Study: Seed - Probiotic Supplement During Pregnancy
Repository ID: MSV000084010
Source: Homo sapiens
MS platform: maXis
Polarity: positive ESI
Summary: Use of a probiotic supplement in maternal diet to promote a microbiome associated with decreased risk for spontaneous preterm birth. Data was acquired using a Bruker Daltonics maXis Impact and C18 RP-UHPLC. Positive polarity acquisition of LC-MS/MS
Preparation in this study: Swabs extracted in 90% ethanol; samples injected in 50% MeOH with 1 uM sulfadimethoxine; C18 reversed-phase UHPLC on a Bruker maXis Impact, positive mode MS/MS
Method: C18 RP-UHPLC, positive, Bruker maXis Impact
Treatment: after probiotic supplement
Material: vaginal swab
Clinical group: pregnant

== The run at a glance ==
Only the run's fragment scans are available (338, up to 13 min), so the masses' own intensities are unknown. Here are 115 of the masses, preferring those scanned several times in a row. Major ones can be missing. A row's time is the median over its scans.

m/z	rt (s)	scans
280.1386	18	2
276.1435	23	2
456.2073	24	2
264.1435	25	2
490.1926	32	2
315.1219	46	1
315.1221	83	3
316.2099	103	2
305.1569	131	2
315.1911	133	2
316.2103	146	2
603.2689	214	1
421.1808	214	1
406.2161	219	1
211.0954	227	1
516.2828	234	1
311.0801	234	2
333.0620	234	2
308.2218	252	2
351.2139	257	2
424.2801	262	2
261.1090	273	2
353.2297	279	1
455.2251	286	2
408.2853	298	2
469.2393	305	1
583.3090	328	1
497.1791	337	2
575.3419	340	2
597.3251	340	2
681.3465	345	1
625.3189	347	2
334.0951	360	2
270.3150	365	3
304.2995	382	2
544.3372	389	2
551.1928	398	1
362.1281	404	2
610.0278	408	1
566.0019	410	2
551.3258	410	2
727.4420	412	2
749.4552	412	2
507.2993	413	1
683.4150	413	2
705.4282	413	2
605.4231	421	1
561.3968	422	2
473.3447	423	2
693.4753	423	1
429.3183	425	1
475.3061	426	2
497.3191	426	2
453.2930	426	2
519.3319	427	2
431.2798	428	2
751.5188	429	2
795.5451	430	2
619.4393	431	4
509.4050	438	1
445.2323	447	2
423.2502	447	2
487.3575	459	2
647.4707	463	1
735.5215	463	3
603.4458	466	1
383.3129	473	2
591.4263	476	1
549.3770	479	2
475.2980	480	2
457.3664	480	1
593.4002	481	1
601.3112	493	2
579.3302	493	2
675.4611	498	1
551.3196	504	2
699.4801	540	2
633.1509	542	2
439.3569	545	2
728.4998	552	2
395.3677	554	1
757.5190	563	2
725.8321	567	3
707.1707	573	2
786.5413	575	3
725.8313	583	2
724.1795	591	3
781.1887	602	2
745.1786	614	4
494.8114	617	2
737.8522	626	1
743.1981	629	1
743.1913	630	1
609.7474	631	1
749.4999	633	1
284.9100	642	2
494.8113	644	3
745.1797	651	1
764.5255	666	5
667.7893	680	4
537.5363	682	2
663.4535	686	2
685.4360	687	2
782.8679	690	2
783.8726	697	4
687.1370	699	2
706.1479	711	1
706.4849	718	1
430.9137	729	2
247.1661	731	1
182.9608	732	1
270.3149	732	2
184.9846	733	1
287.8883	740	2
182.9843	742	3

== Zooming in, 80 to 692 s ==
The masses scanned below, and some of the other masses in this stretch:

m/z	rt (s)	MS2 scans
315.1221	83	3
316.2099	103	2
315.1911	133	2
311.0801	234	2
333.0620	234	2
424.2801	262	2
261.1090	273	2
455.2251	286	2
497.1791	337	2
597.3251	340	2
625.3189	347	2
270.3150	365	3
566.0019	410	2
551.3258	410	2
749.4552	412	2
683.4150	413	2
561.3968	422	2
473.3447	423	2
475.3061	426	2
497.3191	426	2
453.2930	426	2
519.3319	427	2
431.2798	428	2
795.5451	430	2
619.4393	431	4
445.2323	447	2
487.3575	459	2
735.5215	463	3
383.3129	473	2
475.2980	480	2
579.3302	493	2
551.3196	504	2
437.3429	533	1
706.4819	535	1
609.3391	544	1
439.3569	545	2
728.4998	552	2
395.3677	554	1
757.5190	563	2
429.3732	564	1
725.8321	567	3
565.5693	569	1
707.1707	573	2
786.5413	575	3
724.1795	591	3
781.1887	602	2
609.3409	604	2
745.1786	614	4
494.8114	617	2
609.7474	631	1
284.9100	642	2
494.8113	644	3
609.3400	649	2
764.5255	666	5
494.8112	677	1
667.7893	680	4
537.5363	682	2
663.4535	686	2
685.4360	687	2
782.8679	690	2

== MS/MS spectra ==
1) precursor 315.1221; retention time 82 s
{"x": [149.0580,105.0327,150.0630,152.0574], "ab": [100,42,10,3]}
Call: Tentative composition C18H19O5+. A better scan would help confirm this. Some main peaks are unassigned, so the spectrum may be mixed.

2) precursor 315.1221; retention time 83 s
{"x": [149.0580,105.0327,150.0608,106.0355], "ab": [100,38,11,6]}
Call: The ion is C18H19O5+. A better scan would help confirm this. Some main peaks are unassigned, so the spectrum may be mixed.

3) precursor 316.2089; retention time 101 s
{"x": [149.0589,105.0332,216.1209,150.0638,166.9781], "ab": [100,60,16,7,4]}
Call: Likely formula C16H29NO5 ([M+H]+, ion C16H30NO5+). A better scan would help confirm this.
Annotated peaks:
105.0332 C7H5O+
149.0589 C9H9O2+
216.1209 C10H18NO4+
Chance of each structure for C16H29NO5 [M+H]+:
COC(=O)CCC(=O)OCCN1C(C)(C)CC(O)CC1(C)C 0.29
C=C(CC(=O)OC)OOCCN1C(C)(C)CC(O)CC1(C)C 0.05
COC(=O)CCC(=O)OCCN1C(C)(C)CCC(O)C1(C)C 0.03
other 0.63

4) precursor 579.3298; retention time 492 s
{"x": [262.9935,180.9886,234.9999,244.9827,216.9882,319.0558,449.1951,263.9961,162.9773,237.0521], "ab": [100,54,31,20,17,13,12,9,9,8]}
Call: Likely formula C28H51O10P ([M+H]+, ion C28H52O10P+).
Annotated peaks:
180.9886 C4H6O6P+
216.9882 C7H6O6P+
234.9999 C7H8O7P+
237.0521 C8H14O6P+
244.9827 C8H6O7P+
262.9935 C8H8O8P+
449.1951 C20H34O9P+
Chance of each structure for C28H51O10P [M+H]+:
CCCCOC(=O)CC(C(=O)OCCCC)P(=O)(OCCCC)C(CC(=O)OCCCC)C(=O)OCCCC (in silico) 0.18
other 0.82

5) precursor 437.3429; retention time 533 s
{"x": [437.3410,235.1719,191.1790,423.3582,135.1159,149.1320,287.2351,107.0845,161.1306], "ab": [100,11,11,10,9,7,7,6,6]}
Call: Tentative composition C30H45O2+. A better scan would help confirm this.
Annotated peaks:
107.0845 C8H11+
135.1159 C10H15+
149.1320 C11H17+
191.1790 C14H23+
235.1719 C15H23O2+
287.2351 C20H31O+
437.3410 C30H45O2+ precursor

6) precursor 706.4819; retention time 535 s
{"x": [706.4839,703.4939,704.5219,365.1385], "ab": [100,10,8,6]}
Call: Tentative composition C40H69NO7P+. A better scan would help confirm this.

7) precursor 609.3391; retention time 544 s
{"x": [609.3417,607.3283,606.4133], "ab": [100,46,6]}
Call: Likely siloxane background ion. A better scan would help confirm this.

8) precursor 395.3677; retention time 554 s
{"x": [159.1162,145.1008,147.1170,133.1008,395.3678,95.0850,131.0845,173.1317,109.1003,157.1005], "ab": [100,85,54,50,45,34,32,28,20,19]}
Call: Tentative composition C29H47+. Class: Steroids and steroid derivatives.
Annotated peaks:
95.0850 C7H11+
109.1003 C8H13+
131.0845 C10H11+
133.1008 C10H13+
145.1008 C11H13+
147.1170 C11H15+
157.1005 C12H13+
159.1162 C12H15+
173.1317 C13H17+
395.3678 C29H47+ precursor
Chance of each structure:
Ikshusterol, CCC(CCC(C)C1CCC2C3C(O)C=C4CC(O)CCC4(C)C3CCC12C)C(C)C as [M+H-2H2O]+ 0.19
Stigmast-4-ene-3,6-diol, CCC(CCC(C)C1CCC2C3CC(O)C4=CC(O)CCC4(C)C3CCC12C)C(C)C as [M+H-2H2O]+ 0.04
CCC(CCC(C)C1CCC2C3C=CC4=CC=CCC4(C)C3CCC12C)C(C)C as [M+H]+ 0.04
other 0.73

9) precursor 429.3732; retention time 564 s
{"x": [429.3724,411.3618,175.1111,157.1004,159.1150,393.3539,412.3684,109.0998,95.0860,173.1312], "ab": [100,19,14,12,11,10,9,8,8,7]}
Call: [M+H]+ of C29H48O2; a weak lead is CCC(CCC(C)C1CCC2C3C(=O)C=C4CC(O)CCC4(C)C3CCC12C)C(C)C or something close to it. Class: Steroids and steroid derivatives.
Annotated peaks:
95.0860 C7H11+
109.0998 C8H13+
157.1004 C12H13+
173.1312 C13H17+
175.1111 C12H15O+
393.3539 C29H45+ (loss of 2 H2O)
411.3618 C29H47O+ (loss of H2O)
429.3724 C29H49O2+ precursor
Chance of each structure for C29H48O2 [M+H]+:
CCC(CCC(C)C1CCC2C3C(=O)C=C4CC(O)CCC4(C)C3CCC12C)C(C)C 0.24
6alpha-hydroxystigmast-4-en-3-one, CCC(CCC(C)C1CCC2C3CC(O)C4=CC(=O)CCC4(C)C3CCC12C)C(C)C 0.10
CCC(CCC(C)C1CCC2C3C(C=O)=C4CC(O)CCC4(C)C3CCC12C)C(C)C 0.05
other 0.61

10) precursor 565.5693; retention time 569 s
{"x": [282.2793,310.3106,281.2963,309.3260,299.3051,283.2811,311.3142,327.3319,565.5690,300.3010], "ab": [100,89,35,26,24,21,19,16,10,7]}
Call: Likely N-[2-(hexadecanoylamino)ethyl]octadecanamide, CCCCCCCCCCCCCCCCCC(=O)NCCNC(=O)CCCCCCCCCCCCCCC or a close isomer (C36H72N2O2, [M+H]+). Class: Fatty Acyls.
Annotated peaks:
281.2963 C18H37N2+
282.2793 C18H36NO+
299.3051 C18H39N2O+
309.3260 C20H41N2+
310.3106 C20H40NO+
565.5690 C36H73N2O2+ precursor

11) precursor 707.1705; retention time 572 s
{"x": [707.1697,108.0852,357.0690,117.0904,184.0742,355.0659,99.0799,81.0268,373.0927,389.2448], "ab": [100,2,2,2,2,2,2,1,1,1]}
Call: Likely siloxane background ion. A better scan would help confirm this.

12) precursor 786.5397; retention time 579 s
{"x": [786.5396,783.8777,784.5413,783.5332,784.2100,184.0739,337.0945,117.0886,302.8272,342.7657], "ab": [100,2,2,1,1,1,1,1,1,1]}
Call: Tentative composition C44H78NNaO7P+. Another ion of the same compound would help confirm this.

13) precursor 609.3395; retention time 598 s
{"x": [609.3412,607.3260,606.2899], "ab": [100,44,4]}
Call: Tentative composition C34H50NaO8+. A better scan would help confirm this.

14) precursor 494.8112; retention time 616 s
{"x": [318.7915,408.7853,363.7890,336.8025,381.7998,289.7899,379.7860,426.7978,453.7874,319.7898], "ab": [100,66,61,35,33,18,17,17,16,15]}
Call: Likely inorganic or metal-containing ion.

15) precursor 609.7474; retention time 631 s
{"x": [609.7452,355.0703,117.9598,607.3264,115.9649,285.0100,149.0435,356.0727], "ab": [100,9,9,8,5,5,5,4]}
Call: Likely siloxane background ion.

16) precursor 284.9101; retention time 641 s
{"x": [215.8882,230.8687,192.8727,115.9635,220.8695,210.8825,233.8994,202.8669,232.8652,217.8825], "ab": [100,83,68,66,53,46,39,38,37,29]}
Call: Likely inorganic or metal-containing ion.

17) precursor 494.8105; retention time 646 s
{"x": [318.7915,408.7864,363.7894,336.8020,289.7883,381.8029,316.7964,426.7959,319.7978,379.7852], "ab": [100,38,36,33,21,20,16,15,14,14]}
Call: Likely inorganic or metal-containing ion.

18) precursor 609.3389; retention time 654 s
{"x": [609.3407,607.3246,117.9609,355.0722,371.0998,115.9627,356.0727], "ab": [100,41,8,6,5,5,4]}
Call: Likely siloxane background ion. A better scan would help confirm this.

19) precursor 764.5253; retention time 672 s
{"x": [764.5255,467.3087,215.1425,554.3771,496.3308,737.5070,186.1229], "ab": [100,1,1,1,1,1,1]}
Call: Tentative composition C43H75NO8P+.
Annotated peaks:
215.1425 C15H19O+
467.3087 C23H48O7P+
554.3771 C27H57NO8P+
737.5070 C42H74O8P+ (loss of HCN)
764.5255 C43H75NO8P+ precursor

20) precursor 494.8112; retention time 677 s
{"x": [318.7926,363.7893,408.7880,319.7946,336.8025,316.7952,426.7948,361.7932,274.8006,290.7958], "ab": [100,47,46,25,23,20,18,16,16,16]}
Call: Likely inorganic or metal-containing ion.

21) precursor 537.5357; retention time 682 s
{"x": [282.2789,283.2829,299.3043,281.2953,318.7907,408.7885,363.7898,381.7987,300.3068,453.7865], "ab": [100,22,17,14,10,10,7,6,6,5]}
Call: [M+H]+ of C34H68N2O2; a weak lead is N-[2-(hexadecanoylamino)ethyl]hexadecanamide, CCCCCCCCCCCCCCCC(=O)NCCNC(=O)CCCCCCCCCCCCCCC or something close to it. Class: Fatty Acyls. A better scan would help confirm this.
Annotated peaks:
281.2953 C18H37N2+
282.2789 C18H36NO+
299.3043 C18H39N2O+

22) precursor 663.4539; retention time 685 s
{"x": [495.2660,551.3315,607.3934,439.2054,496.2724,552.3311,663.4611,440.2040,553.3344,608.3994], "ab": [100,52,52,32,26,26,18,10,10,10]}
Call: Neutral formula C42H63O4P ([M+H]+); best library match Tris(2,4-di-tert-butylphenyl)phosphate, SMILES CC(C)(C)c1ccc(OP(=O)(Oc2ccc(C(C)(C)C)cc2C(C)(C)C)Oc2ccc(C(C)(C)C)cc2C(C)(C)C)c(C(C)(C)C)c1.
Annotated peaks:
439.2054 C26H32O4P+
495.2660 C30H40O4P+
551.3315 C34H48O4P+
607.3934 C38H56O4P+ (loss of C4H8)
663.4611 C42H64O4P+ precursor

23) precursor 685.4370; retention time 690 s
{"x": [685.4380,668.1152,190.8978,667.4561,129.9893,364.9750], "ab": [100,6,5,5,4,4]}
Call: Appears at about the same time as scan 22, and the two masses fit one molecule, C42H63O4P, as [M+H]+ there and [M+Na]+ here. The ion is then C42H63NaO4P+.

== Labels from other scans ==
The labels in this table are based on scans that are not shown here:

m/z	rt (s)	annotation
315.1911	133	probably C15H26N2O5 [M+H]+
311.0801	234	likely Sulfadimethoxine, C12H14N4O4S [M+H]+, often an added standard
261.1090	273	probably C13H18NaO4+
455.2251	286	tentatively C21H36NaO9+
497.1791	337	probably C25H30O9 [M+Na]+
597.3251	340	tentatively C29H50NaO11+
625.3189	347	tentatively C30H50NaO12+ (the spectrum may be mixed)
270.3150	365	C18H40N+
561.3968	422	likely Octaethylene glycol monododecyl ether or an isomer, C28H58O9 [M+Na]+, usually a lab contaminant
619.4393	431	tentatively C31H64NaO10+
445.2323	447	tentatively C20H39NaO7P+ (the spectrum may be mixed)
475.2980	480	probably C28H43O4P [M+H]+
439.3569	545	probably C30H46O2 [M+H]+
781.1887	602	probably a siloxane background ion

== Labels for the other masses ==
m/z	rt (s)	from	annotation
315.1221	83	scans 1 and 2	tentatively C18H19O5+ (the spectrum may be mixed)
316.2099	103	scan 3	probably C16H29NO5 [M+H]+
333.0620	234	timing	probably [M+Na]+ of the molecule that gives 311.0801 (likely Sulfadimethoxine), often an added standard
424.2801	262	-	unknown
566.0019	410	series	probably an ethoxylated polymer, in a series with steps of C2H4O
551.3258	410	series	probably an ethoxylated polymer, in a series with steps of C2H4O
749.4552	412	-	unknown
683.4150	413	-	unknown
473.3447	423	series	probably an ethoxylated polymer, in a series with steps of C2H4O
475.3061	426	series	probably an ethoxylated polymer, in a series with steps of C2H4O
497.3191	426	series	probably an ethoxylated polymer, in a series with steps of C2H4O
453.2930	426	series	probably an ethoxylated polymer, in a series with steps of C2H4O
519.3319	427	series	probably an ethoxylated polymer, in a series with steps of C2H4O
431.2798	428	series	probably an ethoxylated polymer, in a series with steps of C2H4O
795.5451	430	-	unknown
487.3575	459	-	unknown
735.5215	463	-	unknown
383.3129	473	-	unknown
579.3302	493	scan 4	probably C28H51O10P [M+H]+
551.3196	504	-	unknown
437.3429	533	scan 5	tentatively C30H45O2+
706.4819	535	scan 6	tentatively C40H69NO7P+
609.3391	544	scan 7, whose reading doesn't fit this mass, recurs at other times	unknown (perhaps background, or a peak's tail)
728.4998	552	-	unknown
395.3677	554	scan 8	tentatively C29H47+
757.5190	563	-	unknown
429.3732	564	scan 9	tentatively CCC(CCC(C)C1CCC2C3C(=O)C=C4CC(O)CCC4(C)C3CCC12C)C(C)C or an isomer, C29H48O2 [M+H]+
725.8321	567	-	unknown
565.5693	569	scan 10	likely N-[2-(hexadecanoylamino)ethyl]octadecanamide or an isomer, C36H72N2O2 [M+H]+, usually a lab contaminant
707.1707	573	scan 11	probably a siloxane background ion
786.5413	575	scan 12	tentatively C44H78NNaO7P+
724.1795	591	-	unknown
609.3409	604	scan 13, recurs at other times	tentatively C34H50NaO8+ (perhaps background, or a peak's tail)
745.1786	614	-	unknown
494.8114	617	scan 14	probably an inorganic or metal-containing ion
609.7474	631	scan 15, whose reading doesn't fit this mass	unknown
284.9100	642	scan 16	probably an inorganic or metal-containing ion
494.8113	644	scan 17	probably an inorganic or metal-containing ion
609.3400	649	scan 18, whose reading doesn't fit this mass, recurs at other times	unknown (perhaps background, or a peak's tail)
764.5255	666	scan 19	tentatively C43H75NO8P+
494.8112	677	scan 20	probably an inorganic or metal-containing ion
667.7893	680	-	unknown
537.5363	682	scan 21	tentatively N-[2-(hexadecanoylamino)ethyl]hexadecanamide or an isomer, C34H68N2O2 [M+H]+, usually a lab contaminant
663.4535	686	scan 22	putatively Tris(2,4-di-tert-butylphenyl)phosphate, C42H63O4P [M+H]+, usually a lab contaminant
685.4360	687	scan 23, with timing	probably [M+Na]+ of the molecule that gives 663.4535 (putatively Tris(2,4-di-tert-butylphenyl)phosphate), usually a lab contaminant
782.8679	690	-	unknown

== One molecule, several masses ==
- At 234 s, 2 masses probably come from one molecule, likely Sulfadimethoxine (C12H14N4O4S), often an added standard: 311.0801 [M+H]+ and 333.0620 [M+Na]+.
- At 686 s, 2 masses probably come from one molecule, putatively Tris(2,4-di-tert-butylphenyl)phosphate (C42H63O4P), usually a lab contaminant: 663.4535 [M+H]+ and 685.4360 [M+Na]+.